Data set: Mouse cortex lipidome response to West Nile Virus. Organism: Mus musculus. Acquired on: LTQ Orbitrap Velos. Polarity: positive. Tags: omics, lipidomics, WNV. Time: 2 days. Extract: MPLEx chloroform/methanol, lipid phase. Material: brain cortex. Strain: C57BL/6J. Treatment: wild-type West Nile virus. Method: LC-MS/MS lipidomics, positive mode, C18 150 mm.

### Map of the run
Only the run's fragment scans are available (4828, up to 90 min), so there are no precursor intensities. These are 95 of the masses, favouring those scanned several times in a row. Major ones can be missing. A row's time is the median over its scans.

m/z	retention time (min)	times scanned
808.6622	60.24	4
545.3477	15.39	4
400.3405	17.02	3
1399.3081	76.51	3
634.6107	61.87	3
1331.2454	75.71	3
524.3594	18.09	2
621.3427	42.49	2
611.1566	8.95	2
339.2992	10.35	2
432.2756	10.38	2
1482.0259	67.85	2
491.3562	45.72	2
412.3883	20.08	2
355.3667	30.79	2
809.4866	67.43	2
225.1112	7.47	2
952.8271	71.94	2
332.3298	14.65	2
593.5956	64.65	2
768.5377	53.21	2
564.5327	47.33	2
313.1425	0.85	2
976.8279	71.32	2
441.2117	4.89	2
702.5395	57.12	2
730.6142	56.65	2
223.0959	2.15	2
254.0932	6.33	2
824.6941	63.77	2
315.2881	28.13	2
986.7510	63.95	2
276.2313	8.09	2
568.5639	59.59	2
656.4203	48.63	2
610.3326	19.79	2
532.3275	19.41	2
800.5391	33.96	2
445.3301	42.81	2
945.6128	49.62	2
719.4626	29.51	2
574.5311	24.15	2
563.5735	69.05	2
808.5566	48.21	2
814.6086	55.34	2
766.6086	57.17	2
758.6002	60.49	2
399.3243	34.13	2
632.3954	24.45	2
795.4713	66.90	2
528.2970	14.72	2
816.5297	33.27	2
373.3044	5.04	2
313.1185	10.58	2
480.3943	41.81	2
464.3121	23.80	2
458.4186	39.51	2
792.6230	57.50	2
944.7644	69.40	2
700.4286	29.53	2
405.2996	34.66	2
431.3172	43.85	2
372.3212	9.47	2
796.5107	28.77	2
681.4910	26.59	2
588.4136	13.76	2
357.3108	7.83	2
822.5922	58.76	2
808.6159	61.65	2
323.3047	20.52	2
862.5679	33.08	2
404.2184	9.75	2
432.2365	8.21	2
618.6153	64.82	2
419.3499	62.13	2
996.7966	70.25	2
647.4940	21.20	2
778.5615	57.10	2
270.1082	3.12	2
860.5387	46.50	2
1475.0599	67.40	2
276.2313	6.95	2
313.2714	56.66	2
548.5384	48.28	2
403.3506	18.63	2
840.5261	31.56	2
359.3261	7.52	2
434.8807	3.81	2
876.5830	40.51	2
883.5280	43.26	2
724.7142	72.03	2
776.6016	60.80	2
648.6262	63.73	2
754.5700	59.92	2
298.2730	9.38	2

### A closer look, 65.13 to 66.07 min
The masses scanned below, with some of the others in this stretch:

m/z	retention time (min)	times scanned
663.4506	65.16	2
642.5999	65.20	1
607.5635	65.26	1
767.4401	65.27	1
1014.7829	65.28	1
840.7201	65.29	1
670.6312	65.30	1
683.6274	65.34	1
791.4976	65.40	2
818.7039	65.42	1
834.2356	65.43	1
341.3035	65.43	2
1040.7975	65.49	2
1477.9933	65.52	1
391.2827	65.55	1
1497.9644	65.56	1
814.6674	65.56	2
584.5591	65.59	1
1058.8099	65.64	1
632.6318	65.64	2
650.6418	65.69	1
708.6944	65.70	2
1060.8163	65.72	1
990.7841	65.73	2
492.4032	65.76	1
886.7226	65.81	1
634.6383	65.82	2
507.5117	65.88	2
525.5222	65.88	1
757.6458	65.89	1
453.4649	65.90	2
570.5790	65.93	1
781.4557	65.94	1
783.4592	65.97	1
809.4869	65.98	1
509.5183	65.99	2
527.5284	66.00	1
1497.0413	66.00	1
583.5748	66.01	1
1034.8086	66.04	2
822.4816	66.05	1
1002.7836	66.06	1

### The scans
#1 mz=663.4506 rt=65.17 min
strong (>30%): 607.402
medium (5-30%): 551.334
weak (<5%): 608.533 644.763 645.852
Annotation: Composition C42H64O4P+; not identified further. This scan alone may not settle the call.

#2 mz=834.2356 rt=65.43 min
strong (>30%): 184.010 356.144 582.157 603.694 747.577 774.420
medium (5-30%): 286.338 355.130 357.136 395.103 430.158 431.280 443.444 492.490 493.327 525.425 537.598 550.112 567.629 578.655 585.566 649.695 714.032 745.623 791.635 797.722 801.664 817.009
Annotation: Reads as siloxane background ion. This scan alone may not settle the call. (p = 0.93)

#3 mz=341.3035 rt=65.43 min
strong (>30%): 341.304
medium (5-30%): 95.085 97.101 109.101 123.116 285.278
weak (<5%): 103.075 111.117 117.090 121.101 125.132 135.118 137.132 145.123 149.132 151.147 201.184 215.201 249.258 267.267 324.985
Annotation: Composition C21H41O3+; not identified further. (p = 1.00). Class: Glycerolipids.
Fragment ions:
  m/z 341.304 C21H41O3+ (precursor)
  m/z 285.278 C18H37O2+ (C3H4O lost)
  m/z 267.267 C18H35O+ (C3H6O2 lost)
  m/z 249.258 C18H33+ (C3H8O3 lost)
  m/z 151.147 C11H19+ (C10H22O3 lost)
  m/z 137.132 C10H17+
  m/z 125.132 C9H17+
  m/z 123.116 C9H15+
  m/z 121.101 C9H13+
  m/z 111.117 C8H15+
  m/z 109.101 C8H13+
  m/z 103.075 C5H11O2+
  m/z 97.101 C7H13+
  m/z 95.085 C7H11+

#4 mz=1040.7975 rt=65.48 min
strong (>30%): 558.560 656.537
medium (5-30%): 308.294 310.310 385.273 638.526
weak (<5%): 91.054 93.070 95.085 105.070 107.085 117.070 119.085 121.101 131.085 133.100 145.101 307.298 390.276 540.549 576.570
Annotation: Tentative composition C63H111NO8P+. (p = 0.53).
Fragment ions:
  m/z 638.526 C38H73NO4P+
  m/z 576.570 C38H74NO2+
  m/z 385.273 C25H37O3+
  m/z 310.310 C20H40NO+
  m/z 308.294 C20H38NO+

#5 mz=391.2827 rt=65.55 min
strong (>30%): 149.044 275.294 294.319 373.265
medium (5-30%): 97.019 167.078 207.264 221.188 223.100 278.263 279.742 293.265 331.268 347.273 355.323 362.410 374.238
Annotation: Tentative composition C24H39O4+. This scan alone may not settle the call. Some main peaks are unassigned, so the spectrum may be mixed.

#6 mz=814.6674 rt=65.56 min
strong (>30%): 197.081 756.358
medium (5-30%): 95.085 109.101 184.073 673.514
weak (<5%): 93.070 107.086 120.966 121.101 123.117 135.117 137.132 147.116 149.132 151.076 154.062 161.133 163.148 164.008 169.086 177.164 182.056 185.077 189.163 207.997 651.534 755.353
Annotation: [M+NH4]+ of C54H84O4, probably ubiquinol-9, COc1c(O)c(C)c(CC=C(C)CCC=C(C)CCC=C(C)CCC=C(C)CCC=C(C)CCC=C(C)CCC=C(C)CCC=C(C)CCC=C(C)C)c(O)c1OC. (p = 0.72).
Chance of each structure for C54H84O4 [M+NH4]+:
  ubiquinol-9, COc1c(O)c(C)c(CC=C(C)CCC=C(C)CCC=C(C)CCC=C(C)CCC=C(C)CCC=C(C)CCC=C(C)CCC=C(C)CCC=C(C)C)c(O)c1OC, p=0.72
  none of these, p=0.28
Fragment ions:
  m/z 197.081 C10H13O4+ (*Cc1c(C)c(O)c(OC)c(OC)c1O)
  m/z 149.132 C11H17+
  m/z 135.117 C10H15+
  m/z 109.101 C8H13+
  m/z 95.085 C7H11+

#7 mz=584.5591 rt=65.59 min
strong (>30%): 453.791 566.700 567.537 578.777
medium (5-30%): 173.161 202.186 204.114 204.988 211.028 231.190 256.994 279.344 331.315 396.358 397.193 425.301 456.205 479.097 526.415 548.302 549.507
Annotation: Tentative composition C36H74NO4+.

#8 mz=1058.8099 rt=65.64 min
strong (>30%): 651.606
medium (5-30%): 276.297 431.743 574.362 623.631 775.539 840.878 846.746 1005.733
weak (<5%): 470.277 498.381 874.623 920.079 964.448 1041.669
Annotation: Composition C63H113NO9P+; not identified further. (p = 0.90). Class: Glycerophospholipids. This scan alone may not settle the call.
Fragment ions:
  m/z 651.606 C45H79O2+
  m/z 623.631 C41H83O3+

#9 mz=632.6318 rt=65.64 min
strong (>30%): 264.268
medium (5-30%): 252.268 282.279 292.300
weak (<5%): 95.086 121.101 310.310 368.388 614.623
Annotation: The fragments point to ceramide: Cer 18:1;O2/24:0, C42H83NO3, [M+H-H2O]+. Double-bond positions are not determined.
Fragment ions:
  m/z 292.300 C20H38N+
  m/z 282.279 C18H36NO+
  m/z 264.268 C18H34N+
  m/z 252.268 C17H34N+

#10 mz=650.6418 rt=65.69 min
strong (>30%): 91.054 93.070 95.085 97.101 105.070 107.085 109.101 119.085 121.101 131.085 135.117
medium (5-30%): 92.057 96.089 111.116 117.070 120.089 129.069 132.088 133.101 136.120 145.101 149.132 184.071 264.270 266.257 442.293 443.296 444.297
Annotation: Tentative composition C42H84NO3+. This spectrum alone may not be enough to confirm it. (p = 0.53).
Fragment ions:
  m/z 149.132 C11H17+
  m/z 145.101 C11H13+
  m/z 135.117 C10H15+
  m/z 133.101 C10H13+
  m/z 131.085 C10H11+
  m/z 129.069 C10H9+
  m/z 121.101 C9H13+
  m/z 119.085 C9H11+
  m/z 117.070 C9H9+
  m/z 111.116 C8H15+
  m/z 109.101 C8H13+
  m/z 107.085 C8H11+
  m/z 105.070 C8H9+
  m/z 97.101 C7H13+
  m/z 95.085 C7H11+
  m/z 93.070 C7H9+
  m/z 91.054 C7H7+

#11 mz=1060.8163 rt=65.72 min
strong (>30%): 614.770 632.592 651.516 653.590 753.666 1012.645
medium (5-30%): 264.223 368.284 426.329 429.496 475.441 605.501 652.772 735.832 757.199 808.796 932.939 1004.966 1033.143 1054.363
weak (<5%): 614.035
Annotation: Tentative composition C63H113NO9P+. The selected precursor is its M+2 isotope peak.

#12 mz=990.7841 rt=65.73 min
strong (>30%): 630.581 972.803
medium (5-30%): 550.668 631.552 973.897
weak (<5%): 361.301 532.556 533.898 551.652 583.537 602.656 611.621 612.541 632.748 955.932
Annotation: Tentative composition C59H109NO8P+. This scan alone may not settle the call. (p = 0.69).
Fragment ions:
  m/z 630.581 C41H76NO3+

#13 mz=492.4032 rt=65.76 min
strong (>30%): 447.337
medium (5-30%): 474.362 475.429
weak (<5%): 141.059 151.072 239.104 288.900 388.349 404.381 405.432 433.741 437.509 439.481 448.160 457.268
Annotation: Tentative composition C30H54NO4+. This scan alone may not settle the call.

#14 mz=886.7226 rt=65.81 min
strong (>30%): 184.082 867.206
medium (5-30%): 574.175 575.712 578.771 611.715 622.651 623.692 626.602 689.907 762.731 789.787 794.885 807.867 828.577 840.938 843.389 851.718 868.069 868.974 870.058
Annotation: Tentative composition C51H101NO8P+. This scan alone may not settle the call.

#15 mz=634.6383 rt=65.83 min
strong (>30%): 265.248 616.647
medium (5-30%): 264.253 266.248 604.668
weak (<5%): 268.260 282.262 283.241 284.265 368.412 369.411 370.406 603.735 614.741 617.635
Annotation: Tentative composition C42H82NO2+. The selected precursor is its M+2 isotope peak.

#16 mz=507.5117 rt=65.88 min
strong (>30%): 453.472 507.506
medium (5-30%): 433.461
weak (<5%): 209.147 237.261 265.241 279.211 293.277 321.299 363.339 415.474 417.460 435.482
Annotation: Tentative composition C34H67O2+. This scan alone may not settle the call. Some main peaks are unassigned, so the spectrum may be mixed.

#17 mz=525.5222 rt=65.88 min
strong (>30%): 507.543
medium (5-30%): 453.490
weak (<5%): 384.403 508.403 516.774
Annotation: Tentative composition C34H69O3+. This ion alone may not settle the call. Some main peaks are unassigned, so the spectrum may be mixed.

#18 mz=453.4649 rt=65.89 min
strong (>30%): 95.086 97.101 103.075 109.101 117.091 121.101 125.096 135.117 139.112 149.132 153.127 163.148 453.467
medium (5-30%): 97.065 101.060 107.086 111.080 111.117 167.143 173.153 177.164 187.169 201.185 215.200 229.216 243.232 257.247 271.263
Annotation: Tentative composition C30H61O2+. (p = 0.81). Class: Fatty Acyls.
Fragment ions:
  m/z 453.467 C30H61O2+ (precursor)
  m/z 271.263 C17H35O2+ (C13H26 lost)
  m/z 257.247 C16H33O2+ (C14H28 lost)
  m/z 243.232 C15H31O2+
  m/z 229.216 C14H29O2+
  m/z 215.200 C13H27O2+
  m/z 201.185 C12H25O2+
  m/z 187.169 C11H23O2+
  m/z 177.164 C13H21+
  m/z 173.153 C10H21O2+
  m/z 167.143 C11H19O+
  m/z 163.148 C12H19+
  m/z 153.127 C10H17O+
  m/z 149.132 C11H17+
  m/z 139.112 C9H15O+
  m/z 135.117 C10H15+
  m/z 125.096 C8H13O+
  m/z 121.101 C9H13+
  m/z 117.091 C6H13O2+
  m/z 111.117 C8H15+
  m/z 111.080 C7H11O+
  m/z 109.101 C8H13+
  m/z 107.086 C8H11+
  m/z 103.075 C5H11O2+
  m/z 101.060 C5H9O2+
  m/z 97.101 C7H13+
  m/z 97.065 C6H9O+
  m/z 95.086 C7H11+

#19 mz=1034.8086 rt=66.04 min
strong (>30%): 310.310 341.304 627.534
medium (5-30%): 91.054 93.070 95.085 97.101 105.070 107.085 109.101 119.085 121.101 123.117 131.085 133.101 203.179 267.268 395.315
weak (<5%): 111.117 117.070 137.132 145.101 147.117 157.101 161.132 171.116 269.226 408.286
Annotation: By mass alone: 133.101 C10H13+, 131.085 C10H11+, 123.117 C9H15+, 121.101 C9H13+, 119.085 C9H11+, 109.101 C8H13+, 107.085 C8H11+, 105.070 C8H9+, 97.101 C7H13+, 95.085 C7H11+, 93.070 C7H9+, 91.054 C7H7+.

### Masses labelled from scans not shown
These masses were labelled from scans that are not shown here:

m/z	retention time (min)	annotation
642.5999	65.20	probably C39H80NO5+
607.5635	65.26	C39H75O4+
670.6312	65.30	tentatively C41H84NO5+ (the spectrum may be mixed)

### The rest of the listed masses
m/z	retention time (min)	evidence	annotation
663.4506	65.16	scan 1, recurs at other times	probably C42H64O4P+ (perhaps background, or a peak's tail)
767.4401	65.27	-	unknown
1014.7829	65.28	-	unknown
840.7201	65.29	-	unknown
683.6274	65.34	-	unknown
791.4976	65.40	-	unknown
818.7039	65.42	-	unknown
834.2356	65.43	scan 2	probably a siloxane background ion
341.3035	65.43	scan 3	C21H41O3+
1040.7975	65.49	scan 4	tentatively C63H111NO8P+
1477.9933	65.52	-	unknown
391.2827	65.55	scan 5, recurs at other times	tentatively C24H39O4+ (the spectrum may be mixed) (perhaps background, or a peak's tail)
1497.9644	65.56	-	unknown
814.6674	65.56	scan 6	likely ubiquinol-9, C54H84O4 [M+NH4]+
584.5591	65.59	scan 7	tentatively C36H74NO4+
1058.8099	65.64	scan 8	probably C63H113NO9P+
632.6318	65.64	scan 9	Cer 18:1;O2/24:0, C42H83NO3 [M+H-H2O]+
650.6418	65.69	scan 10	tentatively C42H84NO3+
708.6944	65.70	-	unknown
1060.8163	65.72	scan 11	perhaps an isotope peak of C63H113NO9P+
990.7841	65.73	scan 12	tentatively C59H109NO8P+
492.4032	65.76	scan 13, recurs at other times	tentatively C30H54NO4+ (perhaps background, or a peak's tail)
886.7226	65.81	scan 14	tentatively C51H101NO8P+
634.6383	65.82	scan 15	perhaps an isotope peak of C42H82NO2+
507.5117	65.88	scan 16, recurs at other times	tentatively C34H67O2+ (the spectrum may be mixed) (perhaps background, or a peak's tail)
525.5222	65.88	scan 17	tentatively C34H69O3+ (the spectrum may be mixed)
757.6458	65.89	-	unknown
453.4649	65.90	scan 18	tentatively C30H61O2+
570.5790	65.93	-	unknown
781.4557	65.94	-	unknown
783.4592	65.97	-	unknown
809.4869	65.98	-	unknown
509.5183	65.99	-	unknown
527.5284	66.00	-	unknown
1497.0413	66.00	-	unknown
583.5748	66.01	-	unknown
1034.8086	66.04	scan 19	unknown
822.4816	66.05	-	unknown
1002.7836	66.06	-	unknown